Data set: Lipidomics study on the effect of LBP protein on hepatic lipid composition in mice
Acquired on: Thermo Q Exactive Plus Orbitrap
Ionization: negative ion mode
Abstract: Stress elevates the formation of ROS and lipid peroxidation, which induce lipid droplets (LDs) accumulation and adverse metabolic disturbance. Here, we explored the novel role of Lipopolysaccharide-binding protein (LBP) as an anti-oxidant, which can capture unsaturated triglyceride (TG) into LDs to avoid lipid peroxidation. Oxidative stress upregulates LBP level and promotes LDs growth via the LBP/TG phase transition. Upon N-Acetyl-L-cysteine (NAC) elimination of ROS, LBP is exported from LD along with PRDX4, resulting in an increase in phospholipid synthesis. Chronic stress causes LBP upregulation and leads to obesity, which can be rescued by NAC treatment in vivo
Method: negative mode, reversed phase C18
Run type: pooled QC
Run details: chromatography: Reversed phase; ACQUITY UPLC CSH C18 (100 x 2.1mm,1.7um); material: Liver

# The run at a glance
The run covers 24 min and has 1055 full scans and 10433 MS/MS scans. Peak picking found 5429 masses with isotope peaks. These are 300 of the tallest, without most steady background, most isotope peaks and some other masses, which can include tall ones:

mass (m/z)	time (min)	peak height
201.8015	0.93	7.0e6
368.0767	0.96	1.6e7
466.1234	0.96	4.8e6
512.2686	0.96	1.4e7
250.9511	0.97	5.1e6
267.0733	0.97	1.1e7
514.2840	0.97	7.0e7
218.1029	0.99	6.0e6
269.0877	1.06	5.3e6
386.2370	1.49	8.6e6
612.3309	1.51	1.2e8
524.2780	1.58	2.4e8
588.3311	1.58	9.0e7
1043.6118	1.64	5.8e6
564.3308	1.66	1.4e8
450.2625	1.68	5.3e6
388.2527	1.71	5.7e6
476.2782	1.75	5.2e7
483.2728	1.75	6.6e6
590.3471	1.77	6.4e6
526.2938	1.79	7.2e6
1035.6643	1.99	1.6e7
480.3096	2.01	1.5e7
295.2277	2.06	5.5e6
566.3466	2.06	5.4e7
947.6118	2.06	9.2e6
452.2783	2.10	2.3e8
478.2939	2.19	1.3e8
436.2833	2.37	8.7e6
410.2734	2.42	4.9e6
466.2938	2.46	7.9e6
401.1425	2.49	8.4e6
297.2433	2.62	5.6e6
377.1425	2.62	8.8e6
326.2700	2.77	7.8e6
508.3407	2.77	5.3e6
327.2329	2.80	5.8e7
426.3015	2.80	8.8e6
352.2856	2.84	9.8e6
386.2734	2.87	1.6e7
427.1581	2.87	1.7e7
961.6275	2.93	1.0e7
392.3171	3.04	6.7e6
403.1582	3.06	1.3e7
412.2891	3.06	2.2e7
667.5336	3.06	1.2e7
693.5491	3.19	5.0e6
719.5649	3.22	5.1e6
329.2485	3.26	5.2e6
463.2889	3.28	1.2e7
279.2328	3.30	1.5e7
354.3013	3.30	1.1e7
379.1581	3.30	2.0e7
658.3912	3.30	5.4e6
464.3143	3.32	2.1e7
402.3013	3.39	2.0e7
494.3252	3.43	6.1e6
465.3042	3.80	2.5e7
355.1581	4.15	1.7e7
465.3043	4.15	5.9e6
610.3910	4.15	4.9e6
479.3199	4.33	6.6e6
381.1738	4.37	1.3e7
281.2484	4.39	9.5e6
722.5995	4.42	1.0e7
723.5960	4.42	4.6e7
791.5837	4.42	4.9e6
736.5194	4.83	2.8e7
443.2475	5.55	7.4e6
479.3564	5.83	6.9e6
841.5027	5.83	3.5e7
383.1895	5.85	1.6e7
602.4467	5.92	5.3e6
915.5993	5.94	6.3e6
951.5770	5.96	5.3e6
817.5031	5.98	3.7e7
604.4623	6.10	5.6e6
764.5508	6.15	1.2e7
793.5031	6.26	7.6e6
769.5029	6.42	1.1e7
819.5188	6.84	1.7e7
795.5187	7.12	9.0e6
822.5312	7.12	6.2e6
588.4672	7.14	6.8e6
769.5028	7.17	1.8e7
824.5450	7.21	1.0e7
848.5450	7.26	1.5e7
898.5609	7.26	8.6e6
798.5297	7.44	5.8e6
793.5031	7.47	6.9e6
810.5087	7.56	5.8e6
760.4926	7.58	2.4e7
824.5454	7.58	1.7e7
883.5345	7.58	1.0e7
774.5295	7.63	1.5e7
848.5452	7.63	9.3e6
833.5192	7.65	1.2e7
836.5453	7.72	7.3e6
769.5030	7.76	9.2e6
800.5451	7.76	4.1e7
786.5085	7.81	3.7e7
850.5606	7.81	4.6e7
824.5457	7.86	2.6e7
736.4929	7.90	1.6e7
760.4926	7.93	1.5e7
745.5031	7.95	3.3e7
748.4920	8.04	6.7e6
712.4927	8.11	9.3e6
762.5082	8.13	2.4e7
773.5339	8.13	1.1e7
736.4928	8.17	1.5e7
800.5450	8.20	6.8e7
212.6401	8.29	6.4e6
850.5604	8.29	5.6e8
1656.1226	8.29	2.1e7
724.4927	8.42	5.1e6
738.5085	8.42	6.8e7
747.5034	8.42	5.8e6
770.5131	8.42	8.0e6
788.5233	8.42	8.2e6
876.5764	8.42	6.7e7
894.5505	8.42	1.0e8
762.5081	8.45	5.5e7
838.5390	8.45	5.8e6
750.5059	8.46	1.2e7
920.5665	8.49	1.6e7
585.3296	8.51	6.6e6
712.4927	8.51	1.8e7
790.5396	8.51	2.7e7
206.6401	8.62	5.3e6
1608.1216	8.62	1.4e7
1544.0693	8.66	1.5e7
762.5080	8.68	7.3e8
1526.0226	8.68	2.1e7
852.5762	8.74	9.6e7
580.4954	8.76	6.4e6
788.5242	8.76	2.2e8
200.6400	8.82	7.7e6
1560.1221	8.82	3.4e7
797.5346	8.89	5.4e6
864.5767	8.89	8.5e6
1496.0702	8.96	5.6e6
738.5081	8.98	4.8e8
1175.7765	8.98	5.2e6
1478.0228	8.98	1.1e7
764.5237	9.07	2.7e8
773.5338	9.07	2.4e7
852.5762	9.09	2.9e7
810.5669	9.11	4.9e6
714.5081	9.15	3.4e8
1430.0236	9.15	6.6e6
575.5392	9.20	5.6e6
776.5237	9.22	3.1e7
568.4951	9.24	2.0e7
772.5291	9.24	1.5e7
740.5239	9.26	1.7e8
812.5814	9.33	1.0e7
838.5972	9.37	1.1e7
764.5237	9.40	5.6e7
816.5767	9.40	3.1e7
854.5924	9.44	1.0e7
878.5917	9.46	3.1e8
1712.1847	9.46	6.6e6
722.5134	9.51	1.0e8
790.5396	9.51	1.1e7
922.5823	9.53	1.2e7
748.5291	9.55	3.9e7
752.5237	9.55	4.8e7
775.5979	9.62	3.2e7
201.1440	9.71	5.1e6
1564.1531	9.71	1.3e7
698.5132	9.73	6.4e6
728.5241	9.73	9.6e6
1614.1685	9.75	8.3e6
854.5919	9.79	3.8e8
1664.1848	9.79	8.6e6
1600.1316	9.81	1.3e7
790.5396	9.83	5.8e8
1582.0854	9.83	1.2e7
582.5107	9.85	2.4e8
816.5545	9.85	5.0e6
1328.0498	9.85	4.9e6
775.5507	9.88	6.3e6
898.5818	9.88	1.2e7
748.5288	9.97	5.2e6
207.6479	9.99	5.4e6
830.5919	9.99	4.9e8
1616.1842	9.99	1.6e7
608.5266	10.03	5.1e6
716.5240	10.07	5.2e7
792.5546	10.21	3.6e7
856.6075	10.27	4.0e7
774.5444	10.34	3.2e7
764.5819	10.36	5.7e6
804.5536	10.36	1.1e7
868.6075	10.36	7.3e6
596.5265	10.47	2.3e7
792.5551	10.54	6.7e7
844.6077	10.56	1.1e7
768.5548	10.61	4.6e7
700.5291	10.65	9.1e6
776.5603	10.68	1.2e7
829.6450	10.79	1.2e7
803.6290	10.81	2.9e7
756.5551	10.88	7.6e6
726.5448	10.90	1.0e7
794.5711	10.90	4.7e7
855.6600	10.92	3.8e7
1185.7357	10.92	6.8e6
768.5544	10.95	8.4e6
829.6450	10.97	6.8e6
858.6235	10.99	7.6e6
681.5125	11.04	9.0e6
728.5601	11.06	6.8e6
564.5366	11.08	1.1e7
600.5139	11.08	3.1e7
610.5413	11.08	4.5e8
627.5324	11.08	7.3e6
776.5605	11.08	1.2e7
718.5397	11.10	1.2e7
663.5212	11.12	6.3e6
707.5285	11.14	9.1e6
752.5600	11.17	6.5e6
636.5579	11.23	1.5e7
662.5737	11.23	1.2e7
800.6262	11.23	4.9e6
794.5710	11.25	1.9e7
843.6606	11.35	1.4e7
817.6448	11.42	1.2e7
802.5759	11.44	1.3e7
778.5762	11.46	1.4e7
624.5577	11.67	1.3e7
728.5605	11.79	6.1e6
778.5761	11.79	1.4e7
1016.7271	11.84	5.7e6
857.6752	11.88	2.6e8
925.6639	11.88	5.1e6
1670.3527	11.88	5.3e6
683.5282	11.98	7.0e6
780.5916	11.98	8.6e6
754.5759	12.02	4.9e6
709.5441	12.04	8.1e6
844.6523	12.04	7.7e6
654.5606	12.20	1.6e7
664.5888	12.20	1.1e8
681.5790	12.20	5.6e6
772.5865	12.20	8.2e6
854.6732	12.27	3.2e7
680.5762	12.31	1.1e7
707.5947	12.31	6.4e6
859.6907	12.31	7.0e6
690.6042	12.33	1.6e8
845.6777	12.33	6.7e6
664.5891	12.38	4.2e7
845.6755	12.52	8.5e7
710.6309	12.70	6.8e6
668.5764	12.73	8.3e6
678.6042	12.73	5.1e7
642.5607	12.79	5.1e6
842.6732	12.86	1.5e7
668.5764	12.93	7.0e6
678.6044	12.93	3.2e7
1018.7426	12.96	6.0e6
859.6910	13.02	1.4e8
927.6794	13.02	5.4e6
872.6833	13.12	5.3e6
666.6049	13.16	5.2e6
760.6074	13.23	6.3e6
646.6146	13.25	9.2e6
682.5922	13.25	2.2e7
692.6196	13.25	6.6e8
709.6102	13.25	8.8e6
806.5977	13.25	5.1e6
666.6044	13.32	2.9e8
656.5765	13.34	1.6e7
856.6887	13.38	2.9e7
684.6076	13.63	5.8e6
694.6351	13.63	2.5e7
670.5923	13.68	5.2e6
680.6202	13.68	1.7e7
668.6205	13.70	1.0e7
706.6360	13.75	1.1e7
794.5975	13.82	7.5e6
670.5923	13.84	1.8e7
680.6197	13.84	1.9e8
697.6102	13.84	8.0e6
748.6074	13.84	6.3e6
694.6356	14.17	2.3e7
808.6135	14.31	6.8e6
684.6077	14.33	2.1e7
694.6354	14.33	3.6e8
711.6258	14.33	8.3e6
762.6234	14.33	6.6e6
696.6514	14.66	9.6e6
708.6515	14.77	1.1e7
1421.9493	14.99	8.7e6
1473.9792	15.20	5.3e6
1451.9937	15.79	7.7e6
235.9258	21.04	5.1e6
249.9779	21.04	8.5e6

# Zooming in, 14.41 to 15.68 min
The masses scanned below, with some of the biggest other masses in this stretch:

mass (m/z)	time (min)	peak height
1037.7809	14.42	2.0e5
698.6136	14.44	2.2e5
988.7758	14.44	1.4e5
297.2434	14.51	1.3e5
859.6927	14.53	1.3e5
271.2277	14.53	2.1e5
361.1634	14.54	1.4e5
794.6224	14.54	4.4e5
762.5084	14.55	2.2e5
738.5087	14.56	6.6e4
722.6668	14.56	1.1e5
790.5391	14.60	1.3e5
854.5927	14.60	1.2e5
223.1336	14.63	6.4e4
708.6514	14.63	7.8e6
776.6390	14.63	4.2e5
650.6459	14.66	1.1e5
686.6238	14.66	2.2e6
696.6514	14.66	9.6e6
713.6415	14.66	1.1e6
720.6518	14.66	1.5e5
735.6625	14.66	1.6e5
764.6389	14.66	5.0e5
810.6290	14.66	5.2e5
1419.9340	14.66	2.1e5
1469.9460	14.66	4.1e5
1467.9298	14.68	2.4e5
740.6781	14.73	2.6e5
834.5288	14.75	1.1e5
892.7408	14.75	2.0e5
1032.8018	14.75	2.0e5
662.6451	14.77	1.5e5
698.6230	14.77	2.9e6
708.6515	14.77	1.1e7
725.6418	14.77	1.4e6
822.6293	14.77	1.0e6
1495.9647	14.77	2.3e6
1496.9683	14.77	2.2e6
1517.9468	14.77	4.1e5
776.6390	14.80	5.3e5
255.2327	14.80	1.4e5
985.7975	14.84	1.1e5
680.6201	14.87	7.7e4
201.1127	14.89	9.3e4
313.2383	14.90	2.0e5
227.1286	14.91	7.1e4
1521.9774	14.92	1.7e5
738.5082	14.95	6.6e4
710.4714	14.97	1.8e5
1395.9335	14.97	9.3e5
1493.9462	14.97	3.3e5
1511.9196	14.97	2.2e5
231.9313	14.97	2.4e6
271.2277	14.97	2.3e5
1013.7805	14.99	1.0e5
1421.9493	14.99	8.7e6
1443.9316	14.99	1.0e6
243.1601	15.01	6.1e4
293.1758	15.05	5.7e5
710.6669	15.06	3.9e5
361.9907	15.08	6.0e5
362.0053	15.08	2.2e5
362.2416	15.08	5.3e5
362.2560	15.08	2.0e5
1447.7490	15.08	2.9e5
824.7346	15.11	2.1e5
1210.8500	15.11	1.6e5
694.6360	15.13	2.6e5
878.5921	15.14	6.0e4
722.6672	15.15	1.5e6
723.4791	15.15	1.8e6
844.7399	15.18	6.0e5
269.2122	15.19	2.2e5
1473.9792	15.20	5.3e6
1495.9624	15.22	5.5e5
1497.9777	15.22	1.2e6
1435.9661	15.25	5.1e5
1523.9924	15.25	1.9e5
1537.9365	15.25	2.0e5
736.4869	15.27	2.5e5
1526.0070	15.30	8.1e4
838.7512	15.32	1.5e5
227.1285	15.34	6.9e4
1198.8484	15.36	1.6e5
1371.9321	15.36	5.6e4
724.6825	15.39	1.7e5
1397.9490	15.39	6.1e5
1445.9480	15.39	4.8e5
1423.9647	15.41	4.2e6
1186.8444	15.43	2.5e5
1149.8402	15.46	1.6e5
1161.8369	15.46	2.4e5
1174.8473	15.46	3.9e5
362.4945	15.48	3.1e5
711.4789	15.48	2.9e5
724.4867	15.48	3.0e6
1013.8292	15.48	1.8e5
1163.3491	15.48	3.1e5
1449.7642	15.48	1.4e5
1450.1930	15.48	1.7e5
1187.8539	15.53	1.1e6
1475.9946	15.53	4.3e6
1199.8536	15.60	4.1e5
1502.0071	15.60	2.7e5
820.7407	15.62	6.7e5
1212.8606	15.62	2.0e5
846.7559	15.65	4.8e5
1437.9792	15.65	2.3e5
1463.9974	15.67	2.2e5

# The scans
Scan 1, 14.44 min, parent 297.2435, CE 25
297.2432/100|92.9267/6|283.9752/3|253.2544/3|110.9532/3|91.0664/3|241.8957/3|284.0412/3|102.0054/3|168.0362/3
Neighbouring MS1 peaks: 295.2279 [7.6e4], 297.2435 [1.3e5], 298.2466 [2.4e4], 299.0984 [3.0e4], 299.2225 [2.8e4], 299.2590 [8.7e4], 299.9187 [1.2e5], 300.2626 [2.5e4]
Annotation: Precursor loses CO2 to 253.2544. Best ion formula, uncertain: C18H33O3-.

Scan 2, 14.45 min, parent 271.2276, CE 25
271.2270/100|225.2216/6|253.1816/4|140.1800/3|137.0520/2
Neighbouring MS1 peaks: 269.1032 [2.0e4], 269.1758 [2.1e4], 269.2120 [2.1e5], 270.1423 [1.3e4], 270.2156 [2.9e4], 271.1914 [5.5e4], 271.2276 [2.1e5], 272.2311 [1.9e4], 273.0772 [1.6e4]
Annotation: Precursor loses CH2O2 to 225.2216. Best ion formula, uncertain: C16H31O3-.

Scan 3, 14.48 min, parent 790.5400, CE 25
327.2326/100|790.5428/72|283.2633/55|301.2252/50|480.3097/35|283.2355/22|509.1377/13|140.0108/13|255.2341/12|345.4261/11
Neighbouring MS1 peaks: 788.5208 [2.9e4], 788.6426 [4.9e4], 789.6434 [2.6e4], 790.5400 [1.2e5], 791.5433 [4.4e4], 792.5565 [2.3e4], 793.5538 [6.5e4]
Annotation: Level 3: PE 18:0_22:6 | C45H78NO8P | [M-H]-. Double-bond positions are not determined.

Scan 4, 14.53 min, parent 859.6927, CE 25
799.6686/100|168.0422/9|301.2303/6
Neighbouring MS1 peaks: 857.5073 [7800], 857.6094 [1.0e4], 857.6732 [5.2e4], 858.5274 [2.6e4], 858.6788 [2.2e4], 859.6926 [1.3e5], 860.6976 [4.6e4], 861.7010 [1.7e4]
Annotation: Fragment formulas: 799.6686 C46H92N2O6P-, 168.0422 C4H11NO4P-. Lipid: SM 42:1;O2 (C47H95N2O6P, [M+HCOO]-). Only the total of carbons and double bonds is known.

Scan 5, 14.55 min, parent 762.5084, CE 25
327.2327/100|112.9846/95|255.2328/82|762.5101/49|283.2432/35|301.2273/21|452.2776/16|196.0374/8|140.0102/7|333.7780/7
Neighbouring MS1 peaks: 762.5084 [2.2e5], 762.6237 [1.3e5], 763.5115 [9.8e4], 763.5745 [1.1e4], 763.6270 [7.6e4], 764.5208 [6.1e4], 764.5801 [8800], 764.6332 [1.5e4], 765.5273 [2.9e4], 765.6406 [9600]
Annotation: Level 3: PE 16:0_22:6 | C43H74NO8P | [M-H]-.

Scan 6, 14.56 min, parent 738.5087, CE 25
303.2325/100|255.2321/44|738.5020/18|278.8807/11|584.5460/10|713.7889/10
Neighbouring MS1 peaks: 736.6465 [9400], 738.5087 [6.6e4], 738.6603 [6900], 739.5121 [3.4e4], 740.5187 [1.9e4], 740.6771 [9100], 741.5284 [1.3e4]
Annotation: Lipid PE 36:4 (C41H74NO8P, [M-H]-); chains and positions are not fixed. (p = 0.94)

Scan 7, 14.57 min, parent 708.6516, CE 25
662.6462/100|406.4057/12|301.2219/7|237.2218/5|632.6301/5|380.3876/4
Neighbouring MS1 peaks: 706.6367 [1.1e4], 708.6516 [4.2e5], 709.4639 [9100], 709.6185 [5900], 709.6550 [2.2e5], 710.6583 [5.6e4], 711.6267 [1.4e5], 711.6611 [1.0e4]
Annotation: Composition C44H86NO5-; not identified further. (p = 1.00) Class: Sphingolipids.

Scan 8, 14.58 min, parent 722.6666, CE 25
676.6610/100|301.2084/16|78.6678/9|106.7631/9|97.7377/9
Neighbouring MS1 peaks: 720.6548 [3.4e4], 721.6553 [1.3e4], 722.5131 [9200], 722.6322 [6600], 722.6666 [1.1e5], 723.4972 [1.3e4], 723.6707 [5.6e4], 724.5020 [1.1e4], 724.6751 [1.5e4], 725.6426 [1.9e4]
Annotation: Precursor loses CH2O2 to 676.6610. Composition C45H88NO5-; not identified further. (p = 0.95) Class: Sphingolipids. A better scan would help confirm this.

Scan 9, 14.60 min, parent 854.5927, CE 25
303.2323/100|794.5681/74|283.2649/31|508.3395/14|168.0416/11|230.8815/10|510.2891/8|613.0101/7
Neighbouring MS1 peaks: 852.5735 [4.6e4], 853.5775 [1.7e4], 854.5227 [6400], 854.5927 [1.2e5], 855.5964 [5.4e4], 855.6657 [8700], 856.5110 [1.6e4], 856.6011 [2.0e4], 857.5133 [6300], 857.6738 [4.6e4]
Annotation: Fragments: 794.5681 C45H81NO8P-, 508.3395 C25H51NO7P-, 303.2323 C20H31O2-, 283.2649 C18H35O2-. [M+HCOO]- of PC 18:0_20:4, C46H84NO8P (rule-based lipid annotation).

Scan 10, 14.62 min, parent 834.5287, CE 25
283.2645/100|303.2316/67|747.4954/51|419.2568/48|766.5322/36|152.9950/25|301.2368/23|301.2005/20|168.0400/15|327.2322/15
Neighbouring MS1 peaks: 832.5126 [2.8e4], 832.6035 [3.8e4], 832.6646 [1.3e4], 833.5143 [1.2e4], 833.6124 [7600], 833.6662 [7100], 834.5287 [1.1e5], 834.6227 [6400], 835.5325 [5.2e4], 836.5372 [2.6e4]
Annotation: Level 3: PS 18:0_22:6 | C46H78NO10P | [M-H]-. Chain lengths come from the fragments; sn-positions and double-bond positions are open.

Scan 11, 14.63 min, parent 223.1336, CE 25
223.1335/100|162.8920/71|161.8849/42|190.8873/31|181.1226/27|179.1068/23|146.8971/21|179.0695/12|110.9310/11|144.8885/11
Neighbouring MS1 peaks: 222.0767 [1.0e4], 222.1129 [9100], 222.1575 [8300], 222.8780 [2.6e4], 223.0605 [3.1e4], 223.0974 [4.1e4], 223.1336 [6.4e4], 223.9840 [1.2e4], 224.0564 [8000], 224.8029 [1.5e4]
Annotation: Precursor loses C2H2O to 181.1226. No formula scored well. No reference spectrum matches. The spectrum may be mixed.

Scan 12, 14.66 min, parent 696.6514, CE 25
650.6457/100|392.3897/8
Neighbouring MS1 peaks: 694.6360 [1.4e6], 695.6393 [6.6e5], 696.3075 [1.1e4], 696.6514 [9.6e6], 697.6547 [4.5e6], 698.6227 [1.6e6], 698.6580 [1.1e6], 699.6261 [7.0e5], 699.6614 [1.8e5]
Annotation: Assigned product ions: 650.6457 C42H84NO3-, 392.3897 C26H50NO-. Lipid Cer 42:0;O2 (C42H85NO3, [M+HCOO]-), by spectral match. Belongs to ceramide.

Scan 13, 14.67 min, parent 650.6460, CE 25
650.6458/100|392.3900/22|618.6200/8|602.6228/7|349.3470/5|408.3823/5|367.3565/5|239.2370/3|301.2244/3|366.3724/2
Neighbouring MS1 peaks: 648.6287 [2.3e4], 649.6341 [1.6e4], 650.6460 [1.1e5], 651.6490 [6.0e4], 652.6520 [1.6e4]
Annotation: Appears at about the same time as scan 12, and the two masses fit one molecule, C42H85NO3, as [M+HCOO]- there and [M-H]- here. Precursor loses CH4O to 618.6200. Tentatively the lipid Cer 42:0;O2 (C42H85NO3, [M-H]-). (p = 0.55)

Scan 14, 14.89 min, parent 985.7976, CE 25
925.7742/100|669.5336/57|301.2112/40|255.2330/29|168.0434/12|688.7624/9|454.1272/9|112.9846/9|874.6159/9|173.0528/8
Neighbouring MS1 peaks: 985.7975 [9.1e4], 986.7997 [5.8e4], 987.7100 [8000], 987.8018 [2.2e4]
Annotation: Precursor loses C2H4O2 to 925.7742. Assigned product ions: 925.7742 C54H106N2O7P-, 669.5336 C38H74N2O5P-, 255.2330 C16H31O2-. C56H110N2O9P-; most likely C55H109N2O7P as [M+HCOO]-. No structure assigned. (p = 0.92). Class: Sphingolipids.
Structure candidates for C55H109N2O7P [M+HCOO]-, most likely first: CCCCCCCCCCCC=CC(OC(=O)CCCCCCCCCCCCCCC)C(COP(=O)([O-])OCC[N+](C)(C)C)NC(=O)CCCCCCCCCCCCCCCCC (9%) | CCCCCCCCCCCCCC=CC(OC(=O)CCCCCCCCCCCCCCC)C(COP(=O)([O-])OCC[N+](C)(C)C)NC(=O)CCCCCCCCCCCCCCC (9%) | none of these (82%)

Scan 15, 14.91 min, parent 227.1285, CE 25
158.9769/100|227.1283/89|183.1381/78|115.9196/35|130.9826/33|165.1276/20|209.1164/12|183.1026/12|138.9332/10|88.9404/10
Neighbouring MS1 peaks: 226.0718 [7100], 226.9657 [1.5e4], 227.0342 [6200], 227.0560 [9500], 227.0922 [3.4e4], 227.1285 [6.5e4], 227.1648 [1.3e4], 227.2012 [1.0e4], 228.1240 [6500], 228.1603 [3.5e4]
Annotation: Precursor loses CO2 to 183.1381. Composition C12H19O4-; not identified further. The spectrum may be mixed.

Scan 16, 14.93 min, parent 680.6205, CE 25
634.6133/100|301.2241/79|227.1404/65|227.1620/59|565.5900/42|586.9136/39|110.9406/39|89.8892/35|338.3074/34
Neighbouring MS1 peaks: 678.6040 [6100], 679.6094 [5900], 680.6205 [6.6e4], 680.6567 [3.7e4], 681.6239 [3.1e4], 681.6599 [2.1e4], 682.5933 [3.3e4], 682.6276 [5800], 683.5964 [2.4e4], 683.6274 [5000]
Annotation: Precursor loses CH2O2 to 634.6133. Composition C42H82NO5-; not identified further.

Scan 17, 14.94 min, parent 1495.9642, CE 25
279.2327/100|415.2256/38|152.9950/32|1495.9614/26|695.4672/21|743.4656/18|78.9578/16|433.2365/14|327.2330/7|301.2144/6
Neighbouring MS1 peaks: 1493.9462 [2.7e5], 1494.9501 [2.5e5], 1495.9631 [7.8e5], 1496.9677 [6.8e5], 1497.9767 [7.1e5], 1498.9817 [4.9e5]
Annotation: C85H141O17P2-; most likely C85H142O17P2 as [M-H]-. No structure assigned. (p = 0.77) Class: Glycerophospholipids.

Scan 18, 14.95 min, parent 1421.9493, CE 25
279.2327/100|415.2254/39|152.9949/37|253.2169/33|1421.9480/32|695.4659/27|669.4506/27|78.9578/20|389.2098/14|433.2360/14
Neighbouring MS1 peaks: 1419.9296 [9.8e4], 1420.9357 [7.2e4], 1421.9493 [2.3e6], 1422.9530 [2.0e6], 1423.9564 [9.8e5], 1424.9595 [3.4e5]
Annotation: C79H139O17P2-; most likely C79H140O17P2 as [M-H]-. No structure assigned. (p = 0.73)

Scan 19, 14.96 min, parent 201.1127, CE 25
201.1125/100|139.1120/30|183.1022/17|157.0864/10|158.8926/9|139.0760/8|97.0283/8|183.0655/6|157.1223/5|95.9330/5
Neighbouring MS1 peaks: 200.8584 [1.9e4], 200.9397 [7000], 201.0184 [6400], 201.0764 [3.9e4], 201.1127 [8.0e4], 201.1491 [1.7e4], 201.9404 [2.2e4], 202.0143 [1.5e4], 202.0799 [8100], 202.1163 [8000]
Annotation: Precursor loses H2O to 183.1022. Fragment formulas: 183.1022 C10H15O3-, 157.1223 C9H17O2-, 157.0864 C8H13O3-, 139.1120 C9H15O-, 139.0760 C8H11O2-. Tentatively Sebacic acid, O=C(O)CCCCCCCCC(=O)O or a related isomer (C10H18O4, [M-H]-). (p = 0.67) The spectrum may be mixed.
Structure candidates for C10H18O4 [M-H]-, most likely first: Sebacic acid, O=C(O)CCCCCCCCC(=O)O (33%) | none of these (67%)

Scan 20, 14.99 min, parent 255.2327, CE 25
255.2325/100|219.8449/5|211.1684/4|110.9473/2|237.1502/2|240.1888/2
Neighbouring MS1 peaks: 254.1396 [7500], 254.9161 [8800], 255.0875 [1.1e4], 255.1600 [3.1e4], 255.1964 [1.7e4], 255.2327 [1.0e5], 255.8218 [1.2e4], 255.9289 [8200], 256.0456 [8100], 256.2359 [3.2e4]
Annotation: Composition C16H31O2-; not identified further. A better scan would help confirm this.

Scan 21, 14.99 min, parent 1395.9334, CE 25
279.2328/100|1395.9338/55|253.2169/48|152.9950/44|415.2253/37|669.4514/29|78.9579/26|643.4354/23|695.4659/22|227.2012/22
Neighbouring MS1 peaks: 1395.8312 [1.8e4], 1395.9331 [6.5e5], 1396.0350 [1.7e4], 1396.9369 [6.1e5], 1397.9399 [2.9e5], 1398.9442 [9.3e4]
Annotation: Fragments: 415.2253 C21H36O6P-, 279.2328 C18H31O2-, 253.2169 C16H29O2-, 152.9950 C3H6O5P-. Best ion formula, uncertain: C77H137O17P2-. (p = 0.53)

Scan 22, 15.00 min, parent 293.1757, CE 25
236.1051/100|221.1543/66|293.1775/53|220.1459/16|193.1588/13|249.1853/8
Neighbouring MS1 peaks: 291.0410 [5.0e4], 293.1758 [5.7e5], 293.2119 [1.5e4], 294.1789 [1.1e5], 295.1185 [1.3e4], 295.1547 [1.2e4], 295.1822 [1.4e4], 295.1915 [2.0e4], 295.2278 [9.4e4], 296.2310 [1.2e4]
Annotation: Tentative formulas, best first: C17H25O4- 0.88. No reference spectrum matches.

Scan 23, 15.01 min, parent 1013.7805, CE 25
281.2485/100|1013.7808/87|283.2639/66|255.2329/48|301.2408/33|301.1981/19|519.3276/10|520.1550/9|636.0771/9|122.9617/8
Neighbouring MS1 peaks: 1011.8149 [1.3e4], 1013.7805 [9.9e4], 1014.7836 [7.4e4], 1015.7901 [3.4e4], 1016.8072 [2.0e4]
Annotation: C58H110O11P-; most likely C58H111O11P as [M-H]-. No structure assigned. (p = 0.85).
Structure candidates for C58H111O11P [M-H]-, most likely first: CCCCCCCCC=CCCCCCCCC(=O)OC(COC(=O)CCCCCCCCCCCCCCC)COP(=O)(O)OCC(CO)OC(=O)CCCCCCCCCCCCCCCCC (18%) | CCCCCCCCC=CCCCCCCCC(=O)OC(COC(=O)CCCCCCCCCCCCCCCCC)COP(=O)(O)OCC(CO)OC(=O)CCCCCCCCCCCCCCC (17%) | none of these (65%)

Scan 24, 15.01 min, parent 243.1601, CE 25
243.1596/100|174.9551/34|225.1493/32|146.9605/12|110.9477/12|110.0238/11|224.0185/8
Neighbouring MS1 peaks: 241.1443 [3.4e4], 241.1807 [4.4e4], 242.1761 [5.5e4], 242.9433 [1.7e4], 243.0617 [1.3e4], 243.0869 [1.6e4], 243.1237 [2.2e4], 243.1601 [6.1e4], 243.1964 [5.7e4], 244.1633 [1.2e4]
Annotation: Precursor loses H2O to 225.1493. Best ion formula, uncertain: C13H23O4-. The spectrum may be mixed.

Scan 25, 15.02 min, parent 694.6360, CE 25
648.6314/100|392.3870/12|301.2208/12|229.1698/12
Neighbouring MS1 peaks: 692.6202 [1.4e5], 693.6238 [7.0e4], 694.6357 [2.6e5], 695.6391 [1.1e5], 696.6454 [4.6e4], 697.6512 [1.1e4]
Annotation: Composition C43H84NO5-; not identified further. A better scan would help confirm this.

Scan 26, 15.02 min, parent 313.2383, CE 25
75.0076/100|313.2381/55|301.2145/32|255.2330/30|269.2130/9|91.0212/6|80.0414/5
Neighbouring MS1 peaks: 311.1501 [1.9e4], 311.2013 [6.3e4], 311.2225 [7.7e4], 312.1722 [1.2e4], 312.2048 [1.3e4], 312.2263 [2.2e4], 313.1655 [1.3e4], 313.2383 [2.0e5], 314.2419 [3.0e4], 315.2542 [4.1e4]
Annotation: C18H33O4-; most likely C18H34O4 as [M-H]-. No structure assigned.

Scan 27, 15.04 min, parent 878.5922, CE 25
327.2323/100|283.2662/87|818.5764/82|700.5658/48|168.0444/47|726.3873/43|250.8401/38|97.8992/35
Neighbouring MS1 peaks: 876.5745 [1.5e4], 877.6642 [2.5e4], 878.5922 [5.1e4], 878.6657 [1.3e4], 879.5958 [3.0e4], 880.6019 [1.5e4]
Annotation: Composition C49H85NO10P-; not identified further. A better scan would help confirm this.

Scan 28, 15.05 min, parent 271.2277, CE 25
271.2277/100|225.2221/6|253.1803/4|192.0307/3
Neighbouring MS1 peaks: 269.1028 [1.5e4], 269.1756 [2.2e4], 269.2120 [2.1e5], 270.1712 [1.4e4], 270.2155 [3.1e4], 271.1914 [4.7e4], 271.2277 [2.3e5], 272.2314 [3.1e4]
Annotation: Precursor loses CH2O2 to 225.2221. Best ion formula, uncertain: C16H31O3-.

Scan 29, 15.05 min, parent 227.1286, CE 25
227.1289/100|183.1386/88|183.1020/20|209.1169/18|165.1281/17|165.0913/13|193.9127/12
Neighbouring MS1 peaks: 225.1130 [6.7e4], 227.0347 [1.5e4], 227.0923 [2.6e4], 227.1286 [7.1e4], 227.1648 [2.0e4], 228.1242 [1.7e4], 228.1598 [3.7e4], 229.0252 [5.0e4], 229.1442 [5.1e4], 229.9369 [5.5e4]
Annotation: Precursor loses H2O to 209.1169, CO2 to 183.1386. Assigned ions: 183.1386 C11H19O2-, 183.1020 C10H15O3-, 165.1281 C11H17O-, 165.0913 C10H13O2-. Tentatively the lipid FA 12:2;O2 (C12H20O4, [M-H]-). (p = 0.54)

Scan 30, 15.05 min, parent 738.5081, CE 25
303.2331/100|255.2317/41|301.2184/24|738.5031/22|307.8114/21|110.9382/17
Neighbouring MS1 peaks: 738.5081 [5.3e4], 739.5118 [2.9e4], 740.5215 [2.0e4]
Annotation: C41H73NO8P-; most likely C41H74NO8P as [M-H]-. No structure assigned.

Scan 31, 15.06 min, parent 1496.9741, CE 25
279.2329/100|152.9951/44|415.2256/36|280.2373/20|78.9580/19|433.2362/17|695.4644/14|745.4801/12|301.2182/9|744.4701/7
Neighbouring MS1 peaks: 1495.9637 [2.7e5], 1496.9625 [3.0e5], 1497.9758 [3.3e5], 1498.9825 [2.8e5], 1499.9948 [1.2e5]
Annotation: Best ion formula, uncertain: C85H141O17P2-. (p = 0.73) Class: Glycerophospholipids. The selected precursor is its M+1 isotope peak.

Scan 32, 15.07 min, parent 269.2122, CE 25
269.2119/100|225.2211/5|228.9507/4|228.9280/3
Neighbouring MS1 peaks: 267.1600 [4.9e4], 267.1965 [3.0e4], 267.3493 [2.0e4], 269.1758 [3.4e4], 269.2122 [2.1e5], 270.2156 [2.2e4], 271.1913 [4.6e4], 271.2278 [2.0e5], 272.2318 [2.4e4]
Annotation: Precursor loses CO2 to 225.2211. Best ion formula, uncertain: C16H29O3-.

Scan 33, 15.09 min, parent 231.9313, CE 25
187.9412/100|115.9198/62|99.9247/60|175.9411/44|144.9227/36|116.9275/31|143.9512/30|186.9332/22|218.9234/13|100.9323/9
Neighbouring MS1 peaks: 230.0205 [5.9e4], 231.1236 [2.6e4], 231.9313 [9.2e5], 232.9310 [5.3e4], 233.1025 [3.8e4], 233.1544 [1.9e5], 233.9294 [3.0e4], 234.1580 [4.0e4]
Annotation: Likely inorganic or metal-containing ion. (p = 0.80)

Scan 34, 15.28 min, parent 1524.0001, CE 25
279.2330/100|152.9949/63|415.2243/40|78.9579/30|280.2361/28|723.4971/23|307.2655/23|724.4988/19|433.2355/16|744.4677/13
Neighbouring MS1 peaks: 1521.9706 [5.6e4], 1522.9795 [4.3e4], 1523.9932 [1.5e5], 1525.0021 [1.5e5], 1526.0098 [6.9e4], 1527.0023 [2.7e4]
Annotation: Best ion formula, uncertain: C87H145O17P2-. A better scan would help confirm this. (p = 0.74)

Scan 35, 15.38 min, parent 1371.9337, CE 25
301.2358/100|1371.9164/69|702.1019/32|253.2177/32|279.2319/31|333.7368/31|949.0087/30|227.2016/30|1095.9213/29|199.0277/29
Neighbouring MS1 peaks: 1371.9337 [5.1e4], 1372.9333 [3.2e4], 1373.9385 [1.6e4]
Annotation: Best ion formula, uncertain: C75H137O17P2-.

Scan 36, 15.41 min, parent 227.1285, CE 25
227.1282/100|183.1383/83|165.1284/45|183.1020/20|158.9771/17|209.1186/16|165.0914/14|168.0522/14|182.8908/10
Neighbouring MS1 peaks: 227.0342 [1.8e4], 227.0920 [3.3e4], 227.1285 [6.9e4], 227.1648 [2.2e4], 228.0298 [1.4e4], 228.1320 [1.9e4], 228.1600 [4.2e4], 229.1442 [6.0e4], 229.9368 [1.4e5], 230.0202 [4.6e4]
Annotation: Precursor loses CO2 to 183.1383. Assigned ions: 183.1383 C11H19O2-, 165.1284 C11H17O-. Tentatively the lipid FA 12:2;O2 (C12H20O4, [M-H]-). (p = 0.53) The spectrum may be mixed.

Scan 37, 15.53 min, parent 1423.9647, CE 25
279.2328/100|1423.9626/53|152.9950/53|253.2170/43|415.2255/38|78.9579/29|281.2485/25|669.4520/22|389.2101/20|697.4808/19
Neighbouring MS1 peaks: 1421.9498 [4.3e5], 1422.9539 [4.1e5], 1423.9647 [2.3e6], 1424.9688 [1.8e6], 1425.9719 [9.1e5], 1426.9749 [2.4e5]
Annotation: Assigned ions: 415.2255 C21H36O6P-, 279.2328 C18H31O2-, 253.2170 C16H29O2-, 152.9950 C3H6O5P-. Best ion formula, uncertain: C79H141O17P2-. (p = 0.72)

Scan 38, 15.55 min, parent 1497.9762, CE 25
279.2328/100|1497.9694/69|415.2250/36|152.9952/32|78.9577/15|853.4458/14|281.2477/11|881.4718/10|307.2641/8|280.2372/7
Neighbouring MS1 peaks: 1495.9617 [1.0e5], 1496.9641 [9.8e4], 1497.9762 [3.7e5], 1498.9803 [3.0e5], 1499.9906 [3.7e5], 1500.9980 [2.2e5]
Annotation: Tentatively the lipid CL 76:12 (C85H142O17P2, [M-H]-). The selected precursor is its M+2 isotope peak. (p = 0.68)

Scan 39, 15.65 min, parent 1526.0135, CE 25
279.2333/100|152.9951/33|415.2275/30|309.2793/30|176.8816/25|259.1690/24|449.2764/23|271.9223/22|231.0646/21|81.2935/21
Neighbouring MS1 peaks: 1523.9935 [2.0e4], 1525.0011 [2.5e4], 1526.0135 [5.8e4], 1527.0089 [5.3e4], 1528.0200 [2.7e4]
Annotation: Fragments: 279.2333 C18H31O2-, 152.9951 C3H6O5P-. Best ion formula, uncertain: C87H147O17P2-. (p = 0.59)

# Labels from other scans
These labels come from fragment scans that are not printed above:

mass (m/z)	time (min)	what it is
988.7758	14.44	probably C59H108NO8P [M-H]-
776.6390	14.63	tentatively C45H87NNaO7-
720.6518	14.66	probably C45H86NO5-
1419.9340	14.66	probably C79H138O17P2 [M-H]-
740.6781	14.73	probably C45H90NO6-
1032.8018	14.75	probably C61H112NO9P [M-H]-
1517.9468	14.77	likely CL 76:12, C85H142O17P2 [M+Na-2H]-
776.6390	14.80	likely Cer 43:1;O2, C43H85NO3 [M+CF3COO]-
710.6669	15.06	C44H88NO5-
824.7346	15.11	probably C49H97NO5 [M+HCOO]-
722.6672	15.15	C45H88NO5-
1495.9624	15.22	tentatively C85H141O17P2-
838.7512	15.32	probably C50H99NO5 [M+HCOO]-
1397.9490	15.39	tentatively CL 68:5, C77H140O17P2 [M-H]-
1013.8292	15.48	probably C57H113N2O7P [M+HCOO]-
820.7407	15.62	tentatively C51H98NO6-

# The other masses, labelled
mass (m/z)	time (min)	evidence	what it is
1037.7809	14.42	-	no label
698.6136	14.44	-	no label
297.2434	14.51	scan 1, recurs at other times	tentatively C18H33O3- (perhaps background, or a peak's tail)
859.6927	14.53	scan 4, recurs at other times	SM 42:1;O2, C47H95N2O6P [M+HCOO]- (perhaps background, or a peak's tail)
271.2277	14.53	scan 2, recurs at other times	tentatively C16H31O3- (perhaps background, or a peak's tail)
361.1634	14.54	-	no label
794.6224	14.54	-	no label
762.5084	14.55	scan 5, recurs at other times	PE 16:0_22:6, C43H74NO8P [M-H]- (perhaps background, or a peak's tail)
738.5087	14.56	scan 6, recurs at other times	PE 36:4, C41H74NO8P [M-H]- (perhaps background, or a peak's tail)
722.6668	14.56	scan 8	probably C45H88NO5-
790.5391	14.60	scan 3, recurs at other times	PE 18:0_22:6, C45H78NO8P [M-H]- (perhaps background, or a peak's tail)
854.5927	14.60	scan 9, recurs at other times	PC 18:0_20:4, C46H84NO8P [M+HCOO]- (perhaps background, or a peak's tail)
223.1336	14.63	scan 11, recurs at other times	no label (perhaps background, or a peak's tail)
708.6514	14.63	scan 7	C44H86NO5-
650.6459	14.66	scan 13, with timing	probably [M-H]- of the molecule that gives 696.6514 (putatively Cer 42:0;O2)
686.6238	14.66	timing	probably [M+Cl]- of the molecule that gives 696.6514 (putatively Cer 42:0;O2)
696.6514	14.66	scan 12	putatively Cer 42:0;O2, C42H85NO3 [M+HCOO]-
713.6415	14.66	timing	probably [M+NO3]- of the molecule that gives 696.6514 (putatively Cer 42:0;O2)
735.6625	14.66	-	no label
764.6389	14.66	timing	probably [M+HCOO+HCOONa]- of the molecule that gives 696.6514 (putatively Cer 42:0;O2)
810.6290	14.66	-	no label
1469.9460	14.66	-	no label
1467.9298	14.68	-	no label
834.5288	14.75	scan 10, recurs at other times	PS 18:0_22:6, C46H78NO10P [M-H]- (perhaps background, or a peak's tail)
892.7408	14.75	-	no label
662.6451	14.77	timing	probably [M-H]- of the molecule that gives 776.6390 (likely Cer 43:1;O2)
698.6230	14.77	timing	probably [M+Cl]- of the molecule that gives 776.6390 (likely Cer 43:1;O2)
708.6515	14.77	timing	probably [M+HCOO]- of the molecule that gives 776.6390 (likely Cer 43:1;O2)
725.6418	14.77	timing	probably [M+NO3]- of the molecule that gives 776.6390 (likely Cer 43:1;O2)
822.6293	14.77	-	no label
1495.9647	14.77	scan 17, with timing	probably [M-H]- of the molecule that gives 1517.9468 (likely CL 76:12)
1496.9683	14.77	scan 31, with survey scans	probably an isotope peak of 1495.9647
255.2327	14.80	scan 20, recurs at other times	probably C16H31O2- (perhaps background, or a peak's tail)
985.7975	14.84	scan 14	probably C55H109N2O7P [M+HCOO]-
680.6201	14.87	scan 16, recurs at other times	probably C42H82NO5- (perhaps background, or a peak's tail)
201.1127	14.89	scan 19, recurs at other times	tentatively Sebacic acid or an isomer, C10H18O4 [M-H]- (the spectrum may be mixed) (perhaps background, or a peak's tail)
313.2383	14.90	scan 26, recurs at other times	probably C18H34O4 [M-H]- (perhaps background, or a peak's tail)
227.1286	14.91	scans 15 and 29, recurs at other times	tentatively FA 12:2;O2, C12H20O4 [M-H]- (perhaps background, or a peak's tail)
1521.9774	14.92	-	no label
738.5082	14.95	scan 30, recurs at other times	probably C41H74NO8P [M-H]- (perhaps background, or a peak's tail)
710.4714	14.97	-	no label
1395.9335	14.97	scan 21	tentatively C77H137O17P2-
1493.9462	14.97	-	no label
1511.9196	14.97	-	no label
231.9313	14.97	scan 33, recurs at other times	probably an inorganic or metal-containing ion (perhaps background, or a peak's tail)
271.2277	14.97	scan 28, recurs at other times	tentatively C16H31O3- (perhaps background, or a peak's tail)
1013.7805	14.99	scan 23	probably C58H111O11P [M-H]-
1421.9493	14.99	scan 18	probably C79H140O17P2 [M-H]-
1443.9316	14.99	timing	probably [M+Na-2H]- of the molecule that gives 1421.9493 (C79H140O17P2)
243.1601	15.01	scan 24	tentatively C13H23O4- (the spectrum may be mixed)
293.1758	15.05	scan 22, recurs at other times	no label (perhaps background, or a peak's tail)
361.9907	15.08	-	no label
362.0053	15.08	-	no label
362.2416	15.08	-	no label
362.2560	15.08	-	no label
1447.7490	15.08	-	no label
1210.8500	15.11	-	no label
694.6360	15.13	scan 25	probably C43H84NO5-
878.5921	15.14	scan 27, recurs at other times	probably C49H85NO10P- (perhaps background, or a peak's tail)
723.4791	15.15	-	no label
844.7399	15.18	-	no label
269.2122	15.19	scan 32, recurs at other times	tentatively C16H29O3- (perhaps background, or a peak's tail)
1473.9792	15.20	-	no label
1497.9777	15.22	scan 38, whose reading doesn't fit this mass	no label
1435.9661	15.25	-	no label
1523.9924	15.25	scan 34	tentatively C87H145O17P2-
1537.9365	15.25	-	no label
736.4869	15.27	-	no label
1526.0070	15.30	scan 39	tentatively C87H147O17P2-
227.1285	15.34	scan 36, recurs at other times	tentatively FA 12:2;O2, C12H20O4 [M-H]- (the spectrum may be mixed) (perhaps background, or a peak's tail)
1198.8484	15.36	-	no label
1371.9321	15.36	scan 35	tentatively C75H137O17P2-
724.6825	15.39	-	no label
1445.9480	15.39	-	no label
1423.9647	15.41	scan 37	tentatively C79H141O17P2-
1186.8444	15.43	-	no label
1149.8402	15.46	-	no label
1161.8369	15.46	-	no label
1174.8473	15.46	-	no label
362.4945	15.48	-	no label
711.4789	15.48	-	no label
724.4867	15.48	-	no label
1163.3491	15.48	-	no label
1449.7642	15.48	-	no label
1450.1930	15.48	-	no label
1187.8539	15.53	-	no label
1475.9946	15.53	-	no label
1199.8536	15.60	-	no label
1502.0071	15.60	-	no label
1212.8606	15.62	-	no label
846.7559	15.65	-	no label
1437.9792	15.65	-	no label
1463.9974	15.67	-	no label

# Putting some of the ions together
- At 14.66 min, 5 masses probably come from one molecule, putatively Cer 42:0;O2 (C42H85NO3): 696.6514 [M+HCOO]-, 650.6459 [M-H]-, 686.6238 [M+Cl]-, 713.6415 [M+NO3]- and 764.6389 [M+HCOO+HCOONa]-.
- At 14.77 min, 2 masses probably come from one molecule, likely CL 76:12 (C85H142O17P2): 1517.9468 [M+Na-2H]- and 1495.9647 [M-H]-.
- At 14.80 min, 5 masses probably come from one molecule, likely Cer 43:1;O2 (C43H85NO3): 776.6390 [M+CF3COO]-, 662.6451 [M-H]-, 708.6515 [M+HCOO]-, 698.6230 [M+Cl]- and 725.6418 [M+NO3]-.
- At 14.99 min, 2 masses probably come from one molecule, C79H140O17P2: 1421.9493 [M-H]- and 1443.9316 [M+Na-2H]-.